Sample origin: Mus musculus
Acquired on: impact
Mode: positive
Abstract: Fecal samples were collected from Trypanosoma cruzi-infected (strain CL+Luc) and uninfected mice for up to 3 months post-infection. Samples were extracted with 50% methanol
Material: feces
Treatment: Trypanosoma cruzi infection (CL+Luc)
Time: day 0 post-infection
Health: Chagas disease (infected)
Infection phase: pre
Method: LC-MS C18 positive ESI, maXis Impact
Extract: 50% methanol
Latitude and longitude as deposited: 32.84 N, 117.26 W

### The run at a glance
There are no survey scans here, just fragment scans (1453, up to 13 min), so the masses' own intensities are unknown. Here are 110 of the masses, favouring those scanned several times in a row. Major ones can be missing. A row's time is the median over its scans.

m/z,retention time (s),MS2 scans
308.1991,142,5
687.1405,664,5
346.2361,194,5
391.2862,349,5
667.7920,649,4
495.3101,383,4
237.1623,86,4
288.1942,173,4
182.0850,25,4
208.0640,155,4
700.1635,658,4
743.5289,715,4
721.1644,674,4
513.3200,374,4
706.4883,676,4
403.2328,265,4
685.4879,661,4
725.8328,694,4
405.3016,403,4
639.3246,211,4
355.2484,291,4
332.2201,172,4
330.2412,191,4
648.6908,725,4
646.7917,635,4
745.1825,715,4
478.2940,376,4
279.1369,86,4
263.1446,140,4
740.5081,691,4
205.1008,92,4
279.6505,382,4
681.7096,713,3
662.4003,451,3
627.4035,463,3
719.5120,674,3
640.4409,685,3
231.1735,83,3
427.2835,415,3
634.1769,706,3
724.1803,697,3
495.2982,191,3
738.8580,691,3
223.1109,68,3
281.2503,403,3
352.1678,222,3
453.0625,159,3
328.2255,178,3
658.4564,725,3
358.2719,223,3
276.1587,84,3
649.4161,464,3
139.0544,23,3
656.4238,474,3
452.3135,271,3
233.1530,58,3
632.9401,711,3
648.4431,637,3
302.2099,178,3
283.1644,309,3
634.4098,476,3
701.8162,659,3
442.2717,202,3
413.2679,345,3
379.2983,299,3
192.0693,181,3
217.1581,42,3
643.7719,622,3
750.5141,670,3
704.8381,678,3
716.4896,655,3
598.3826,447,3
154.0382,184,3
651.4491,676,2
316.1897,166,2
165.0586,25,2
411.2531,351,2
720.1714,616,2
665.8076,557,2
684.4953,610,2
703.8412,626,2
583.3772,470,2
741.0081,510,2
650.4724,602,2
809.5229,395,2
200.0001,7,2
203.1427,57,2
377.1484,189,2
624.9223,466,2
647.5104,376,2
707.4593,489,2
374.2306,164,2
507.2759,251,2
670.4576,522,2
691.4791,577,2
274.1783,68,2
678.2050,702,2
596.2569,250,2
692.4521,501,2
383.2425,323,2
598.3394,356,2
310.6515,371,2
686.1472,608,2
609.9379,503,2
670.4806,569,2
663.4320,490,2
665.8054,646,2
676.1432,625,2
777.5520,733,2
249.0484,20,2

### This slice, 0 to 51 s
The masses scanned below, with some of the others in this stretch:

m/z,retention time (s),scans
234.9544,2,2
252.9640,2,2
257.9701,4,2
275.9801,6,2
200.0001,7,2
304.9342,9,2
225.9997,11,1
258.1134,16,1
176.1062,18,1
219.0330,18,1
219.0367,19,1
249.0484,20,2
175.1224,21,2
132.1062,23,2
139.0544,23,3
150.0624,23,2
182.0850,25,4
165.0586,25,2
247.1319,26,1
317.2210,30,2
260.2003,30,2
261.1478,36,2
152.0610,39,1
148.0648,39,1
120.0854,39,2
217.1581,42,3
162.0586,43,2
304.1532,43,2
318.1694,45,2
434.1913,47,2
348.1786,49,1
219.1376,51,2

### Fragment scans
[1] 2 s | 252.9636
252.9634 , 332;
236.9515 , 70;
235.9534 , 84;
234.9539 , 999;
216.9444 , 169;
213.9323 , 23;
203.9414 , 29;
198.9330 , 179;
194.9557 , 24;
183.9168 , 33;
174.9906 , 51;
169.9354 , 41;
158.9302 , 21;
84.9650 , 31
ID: Likely inorganic or metal-containing ion. Estimated probability 0.80.

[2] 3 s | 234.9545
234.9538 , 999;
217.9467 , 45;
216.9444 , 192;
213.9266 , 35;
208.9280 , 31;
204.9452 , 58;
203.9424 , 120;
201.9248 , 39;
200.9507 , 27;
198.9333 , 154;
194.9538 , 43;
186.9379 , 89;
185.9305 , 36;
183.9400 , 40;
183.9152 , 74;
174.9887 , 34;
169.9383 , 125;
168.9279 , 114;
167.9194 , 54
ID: Likely inorganic or metal-containing ion. Estimated probability 0.80.

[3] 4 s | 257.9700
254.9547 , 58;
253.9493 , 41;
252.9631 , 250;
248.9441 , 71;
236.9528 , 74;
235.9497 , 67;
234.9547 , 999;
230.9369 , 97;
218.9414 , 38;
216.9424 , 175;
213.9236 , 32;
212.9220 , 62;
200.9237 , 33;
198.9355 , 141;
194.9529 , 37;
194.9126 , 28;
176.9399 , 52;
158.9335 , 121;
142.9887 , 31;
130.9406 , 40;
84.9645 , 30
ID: Likely inorganic or metal-containing ion. Estimated probability 0.80.

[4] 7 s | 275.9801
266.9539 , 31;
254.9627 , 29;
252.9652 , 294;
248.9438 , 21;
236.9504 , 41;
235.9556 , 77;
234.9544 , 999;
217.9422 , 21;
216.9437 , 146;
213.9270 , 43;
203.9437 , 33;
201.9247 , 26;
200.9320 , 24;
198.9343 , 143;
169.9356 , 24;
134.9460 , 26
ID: Likely inorganic or metal-containing ion. Estimated probability 0.80.

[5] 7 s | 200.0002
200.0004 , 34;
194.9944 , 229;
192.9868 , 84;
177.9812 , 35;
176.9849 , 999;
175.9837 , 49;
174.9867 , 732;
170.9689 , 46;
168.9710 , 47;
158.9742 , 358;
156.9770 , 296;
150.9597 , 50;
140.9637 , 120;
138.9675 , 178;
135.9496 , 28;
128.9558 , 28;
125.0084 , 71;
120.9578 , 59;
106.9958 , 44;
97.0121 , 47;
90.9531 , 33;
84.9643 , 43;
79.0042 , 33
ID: Likely inorganic or metal-containing ion. Estimated probability 0.80.

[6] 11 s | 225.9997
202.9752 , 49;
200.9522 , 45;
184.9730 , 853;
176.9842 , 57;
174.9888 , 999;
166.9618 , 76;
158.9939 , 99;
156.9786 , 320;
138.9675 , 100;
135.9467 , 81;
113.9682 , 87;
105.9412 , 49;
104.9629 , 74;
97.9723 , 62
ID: Likely inorganic or metal-containing ion. Estimated probability 0.80.

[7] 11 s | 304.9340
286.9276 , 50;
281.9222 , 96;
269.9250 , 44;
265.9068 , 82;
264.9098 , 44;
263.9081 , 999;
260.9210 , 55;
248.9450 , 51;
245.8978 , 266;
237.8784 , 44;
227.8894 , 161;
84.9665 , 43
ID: Likely inorganic or metal-containing ion. Estimated probability 0.80.

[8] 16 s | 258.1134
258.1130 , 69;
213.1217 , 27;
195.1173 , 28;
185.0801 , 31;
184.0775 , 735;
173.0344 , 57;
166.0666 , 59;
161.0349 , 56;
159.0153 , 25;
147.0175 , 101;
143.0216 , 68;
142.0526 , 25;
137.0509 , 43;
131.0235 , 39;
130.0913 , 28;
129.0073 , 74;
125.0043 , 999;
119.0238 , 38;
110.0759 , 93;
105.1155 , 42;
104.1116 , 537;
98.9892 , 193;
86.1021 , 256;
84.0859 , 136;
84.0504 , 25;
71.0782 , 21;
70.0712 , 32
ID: The ion is C8H21NO6P+. This scan alone may not settle the call. Much of the strong signal is not assigned to this ion.

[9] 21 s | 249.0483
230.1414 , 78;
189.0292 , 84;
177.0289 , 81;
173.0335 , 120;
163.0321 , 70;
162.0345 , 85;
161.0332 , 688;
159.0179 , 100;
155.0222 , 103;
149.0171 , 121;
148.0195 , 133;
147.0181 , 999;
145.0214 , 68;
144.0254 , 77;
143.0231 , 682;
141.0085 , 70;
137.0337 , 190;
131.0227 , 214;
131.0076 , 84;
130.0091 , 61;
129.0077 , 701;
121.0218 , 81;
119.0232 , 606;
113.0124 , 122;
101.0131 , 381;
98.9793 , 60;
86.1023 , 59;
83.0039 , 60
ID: Probably not a sample metabolite as such: calcium adduct ion, CaC11H14N2Cl+. Estimated probability 0.58.

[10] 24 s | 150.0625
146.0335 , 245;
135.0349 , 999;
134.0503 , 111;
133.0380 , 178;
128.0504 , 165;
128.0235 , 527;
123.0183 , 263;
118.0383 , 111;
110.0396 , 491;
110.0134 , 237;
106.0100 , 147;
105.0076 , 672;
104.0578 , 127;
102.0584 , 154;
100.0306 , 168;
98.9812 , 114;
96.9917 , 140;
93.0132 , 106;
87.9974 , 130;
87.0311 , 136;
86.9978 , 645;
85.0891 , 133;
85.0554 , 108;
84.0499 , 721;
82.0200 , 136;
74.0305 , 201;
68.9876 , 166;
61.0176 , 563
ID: Losses from the precursor: CH2O2 to 104.0578, CH4S to 102.0584. No confident formula. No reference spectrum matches.

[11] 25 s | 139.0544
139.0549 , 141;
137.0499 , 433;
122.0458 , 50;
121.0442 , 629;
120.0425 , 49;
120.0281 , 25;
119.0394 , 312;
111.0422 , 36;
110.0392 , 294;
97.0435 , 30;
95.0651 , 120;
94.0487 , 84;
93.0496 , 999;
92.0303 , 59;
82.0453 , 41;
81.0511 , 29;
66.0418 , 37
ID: Losses from the precursor: H2O to 121.0442, CO2 to 95.0651, CH2O2 to 93.0496. No confident formula. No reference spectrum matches.

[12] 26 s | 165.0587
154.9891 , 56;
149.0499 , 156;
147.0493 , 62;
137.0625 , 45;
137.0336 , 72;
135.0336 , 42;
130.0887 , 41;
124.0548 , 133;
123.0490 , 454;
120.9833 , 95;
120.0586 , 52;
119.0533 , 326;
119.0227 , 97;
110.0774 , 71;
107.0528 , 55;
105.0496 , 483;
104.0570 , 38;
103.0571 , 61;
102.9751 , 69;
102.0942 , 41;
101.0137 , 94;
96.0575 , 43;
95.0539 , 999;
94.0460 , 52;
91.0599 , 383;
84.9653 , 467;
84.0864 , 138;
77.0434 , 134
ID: Likely inorganic or metal-containing ion. This scan alone may not settle the call. Estimated probability 0.73.

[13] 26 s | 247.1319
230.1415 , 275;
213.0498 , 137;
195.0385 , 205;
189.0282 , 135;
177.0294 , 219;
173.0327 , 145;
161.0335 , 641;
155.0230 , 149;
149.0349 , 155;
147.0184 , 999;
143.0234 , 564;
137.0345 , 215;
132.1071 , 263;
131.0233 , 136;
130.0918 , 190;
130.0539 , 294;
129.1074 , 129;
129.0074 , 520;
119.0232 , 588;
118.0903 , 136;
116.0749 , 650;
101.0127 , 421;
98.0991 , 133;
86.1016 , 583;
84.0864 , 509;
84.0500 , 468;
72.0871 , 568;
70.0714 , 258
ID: Best ion formula, uncertain: C15H19O3+. The call may need more than this one scan. Much of the strong signal is not assigned to this ion.

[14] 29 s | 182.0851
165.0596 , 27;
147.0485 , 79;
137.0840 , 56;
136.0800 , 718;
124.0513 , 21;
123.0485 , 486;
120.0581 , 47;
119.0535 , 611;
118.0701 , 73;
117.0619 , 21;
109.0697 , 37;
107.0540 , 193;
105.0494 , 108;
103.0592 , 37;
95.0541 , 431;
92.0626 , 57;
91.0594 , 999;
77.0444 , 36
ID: Losses from the precursor: CH2O2 to 136.0800, C2H5NO2 to 107.0540. Tentative formulas, best first: C6H16NO3S+, score 0.89. Top candidate: [M+H]+ of C6H15NO3S. If C6H16NO3S+: fragment formulas: 147.0485 C6H11O2S+, 136.0800 C5H14NOS+, 123.0485 C4H11O2S+, 119.0535 C5H11OS+, 118.0701 C5H12NS+, 107.0540 C4H11OS+, 91.0594 C4H11S+. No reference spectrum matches.

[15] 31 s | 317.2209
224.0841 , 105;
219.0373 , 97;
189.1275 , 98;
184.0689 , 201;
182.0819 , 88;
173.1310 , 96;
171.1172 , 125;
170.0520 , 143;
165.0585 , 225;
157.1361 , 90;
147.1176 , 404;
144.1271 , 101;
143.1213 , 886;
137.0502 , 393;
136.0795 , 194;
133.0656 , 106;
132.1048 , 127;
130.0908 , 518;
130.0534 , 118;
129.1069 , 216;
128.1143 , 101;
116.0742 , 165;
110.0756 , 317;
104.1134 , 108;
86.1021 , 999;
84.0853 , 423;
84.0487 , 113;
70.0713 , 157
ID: The ion is C14H29N4O4+. This scan alone may not settle the call. Much of the strong signal is not assigned to this ion.

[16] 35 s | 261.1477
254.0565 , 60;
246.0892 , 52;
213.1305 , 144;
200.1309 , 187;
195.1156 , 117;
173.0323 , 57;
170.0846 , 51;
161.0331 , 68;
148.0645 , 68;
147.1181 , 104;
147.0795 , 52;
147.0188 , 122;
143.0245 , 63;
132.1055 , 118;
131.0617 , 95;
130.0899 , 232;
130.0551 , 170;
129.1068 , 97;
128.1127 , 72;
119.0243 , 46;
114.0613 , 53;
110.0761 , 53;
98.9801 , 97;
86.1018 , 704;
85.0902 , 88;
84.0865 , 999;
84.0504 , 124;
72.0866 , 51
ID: Best ion formula, uncertain: C11H21N2O5+. This scan alone may not settle the call. Much of the strong signal is not assigned to this ion.

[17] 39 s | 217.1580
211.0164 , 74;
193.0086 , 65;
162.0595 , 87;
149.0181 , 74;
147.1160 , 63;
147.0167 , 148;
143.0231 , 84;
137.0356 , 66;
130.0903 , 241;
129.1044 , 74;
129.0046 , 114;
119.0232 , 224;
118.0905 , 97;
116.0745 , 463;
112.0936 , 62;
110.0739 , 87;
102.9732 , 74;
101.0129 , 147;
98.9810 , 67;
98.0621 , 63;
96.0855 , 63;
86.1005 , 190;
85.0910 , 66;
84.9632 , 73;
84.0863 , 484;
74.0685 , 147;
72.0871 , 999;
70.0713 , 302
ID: No confident formula. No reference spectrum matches.

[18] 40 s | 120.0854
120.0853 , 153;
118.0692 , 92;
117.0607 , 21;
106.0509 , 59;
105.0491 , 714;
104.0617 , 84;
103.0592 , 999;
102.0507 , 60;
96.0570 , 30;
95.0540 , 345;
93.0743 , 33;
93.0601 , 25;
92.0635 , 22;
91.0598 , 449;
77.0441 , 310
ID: Best ion formula, uncertain: C5H14NS+. The call may need more than this one scan. Much of the strong signal is not assigned to this ion.

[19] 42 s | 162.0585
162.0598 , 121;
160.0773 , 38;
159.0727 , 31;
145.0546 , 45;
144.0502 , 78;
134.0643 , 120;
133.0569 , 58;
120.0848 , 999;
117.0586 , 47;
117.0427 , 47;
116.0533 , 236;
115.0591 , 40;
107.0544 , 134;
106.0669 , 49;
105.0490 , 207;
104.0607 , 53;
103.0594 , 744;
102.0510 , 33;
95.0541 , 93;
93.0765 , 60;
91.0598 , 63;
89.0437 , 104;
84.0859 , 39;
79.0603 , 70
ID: Likely formula C6H11NO2S ([M+H]+, ion C6H12NO2S+). This scan alone may not settle the call. Estimated probability 0.80.
Annotated peaks:
- 89.0437: C4H9S+ (C2H3NO2 lost)
- 103.0594: C5H11S+ (CHNO2 lost)
- 107.0544: C4H11OS+ (C2HNO lost)
- 116.0533: C5H10NS+ (CH2O2 lost)
- 134.0643: C5H12NOS+ (CO lost)
- 162.0598: C6H12NO2S+ precursor

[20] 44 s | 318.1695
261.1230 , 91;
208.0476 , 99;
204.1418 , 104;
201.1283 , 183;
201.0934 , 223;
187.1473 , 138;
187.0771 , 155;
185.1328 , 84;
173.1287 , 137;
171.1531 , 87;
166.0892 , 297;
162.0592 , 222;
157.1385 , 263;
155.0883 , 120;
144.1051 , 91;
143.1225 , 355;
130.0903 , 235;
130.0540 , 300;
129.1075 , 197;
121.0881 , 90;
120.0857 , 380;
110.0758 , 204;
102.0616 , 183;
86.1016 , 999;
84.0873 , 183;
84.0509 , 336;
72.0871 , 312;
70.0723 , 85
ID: Best ion formula, uncertain: C13H24N3O6+. This scan alone may not settle the call. Much of the strong signal is not assigned to this ion.

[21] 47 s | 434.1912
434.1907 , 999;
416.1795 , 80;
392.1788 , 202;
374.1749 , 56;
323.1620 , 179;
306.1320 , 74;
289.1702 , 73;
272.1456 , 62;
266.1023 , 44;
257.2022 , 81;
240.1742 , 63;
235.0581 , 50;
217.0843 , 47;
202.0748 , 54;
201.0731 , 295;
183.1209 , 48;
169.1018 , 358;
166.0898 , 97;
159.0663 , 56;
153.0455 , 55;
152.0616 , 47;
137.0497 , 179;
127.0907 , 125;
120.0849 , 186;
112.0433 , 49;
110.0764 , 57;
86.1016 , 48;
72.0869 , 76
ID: Likely formula C17H31N5O4S2 ([M+H]+, ion C17H32N5O4S2+). This scan alone may not settle the call. Estimated probability 0.81.
Annotated peaks:
- 120.0849: C5H14NS+
- 166.0898: C6H16NO2S+
- 169.1018: C13H13+
- 183.1209: C11H19S+
- 201.0731: C13H13S+
- 217.0843: C9H17N2S2+
- 272.1456: C12H22N3O2S+ (C5H10N2O2S lost)
- 306.1320: C12H24N3O2S2+ (C5H8N2O2 lost)
- 392.1788: C15H30N5O3S2+ (C2H2O lost)
- 416.1795: C17H30N5O3S2+ (H2O lost)
- 434.1907: C17H32N5O4S2+ precursor

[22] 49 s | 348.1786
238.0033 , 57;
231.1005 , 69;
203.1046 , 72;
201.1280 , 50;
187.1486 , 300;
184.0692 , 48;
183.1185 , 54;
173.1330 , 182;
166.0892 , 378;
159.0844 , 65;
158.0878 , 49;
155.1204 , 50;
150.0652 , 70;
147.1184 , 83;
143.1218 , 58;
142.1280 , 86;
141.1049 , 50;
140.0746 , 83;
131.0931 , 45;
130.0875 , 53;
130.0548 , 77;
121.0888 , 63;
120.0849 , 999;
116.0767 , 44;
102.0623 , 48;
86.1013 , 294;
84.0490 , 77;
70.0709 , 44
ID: Tentative formulas, best first: C16H31NO3PS+, score 0.20. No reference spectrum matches.

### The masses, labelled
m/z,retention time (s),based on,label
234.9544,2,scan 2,probably an inorganic or metal-containing ion
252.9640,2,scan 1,probably an inorganic or metal-containing ion
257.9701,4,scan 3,probably an inorganic or metal-containing ion
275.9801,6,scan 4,probably an inorganic or metal-containing ion
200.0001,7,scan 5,probably an inorganic or metal-containing ion
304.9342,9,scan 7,probably an inorganic or metal-containing ion
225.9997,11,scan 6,probably an inorganic or metal-containing ion
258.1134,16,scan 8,probably C8H21NO6P+ (the spectrum may be mixed)
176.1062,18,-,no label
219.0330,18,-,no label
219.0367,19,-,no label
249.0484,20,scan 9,probably a calcium adduct ion
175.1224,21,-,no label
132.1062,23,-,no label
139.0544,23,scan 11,no label
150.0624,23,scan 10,no label
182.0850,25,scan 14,no label
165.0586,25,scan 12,probably an inorganic or metal-containing ion
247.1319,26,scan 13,tentatively C15H19O3+ (the spectrum may be mixed)
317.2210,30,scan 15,probably C14H29N4O4+ (the spectrum may be mixed)
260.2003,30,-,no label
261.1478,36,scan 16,tentatively C11H21N2O5+ (the spectrum may be mixed)
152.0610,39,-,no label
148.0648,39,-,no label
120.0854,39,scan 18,tentatively C5H14NS+ (the spectrum may be mixed)
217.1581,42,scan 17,no label
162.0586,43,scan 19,probably C6H11NO2S [M+H]+
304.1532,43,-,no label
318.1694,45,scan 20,tentatively C13H24N3O6+ (the spectrum may be mixed)
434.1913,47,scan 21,probably C17H31N5O4S2 [M+H]+
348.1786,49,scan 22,no label
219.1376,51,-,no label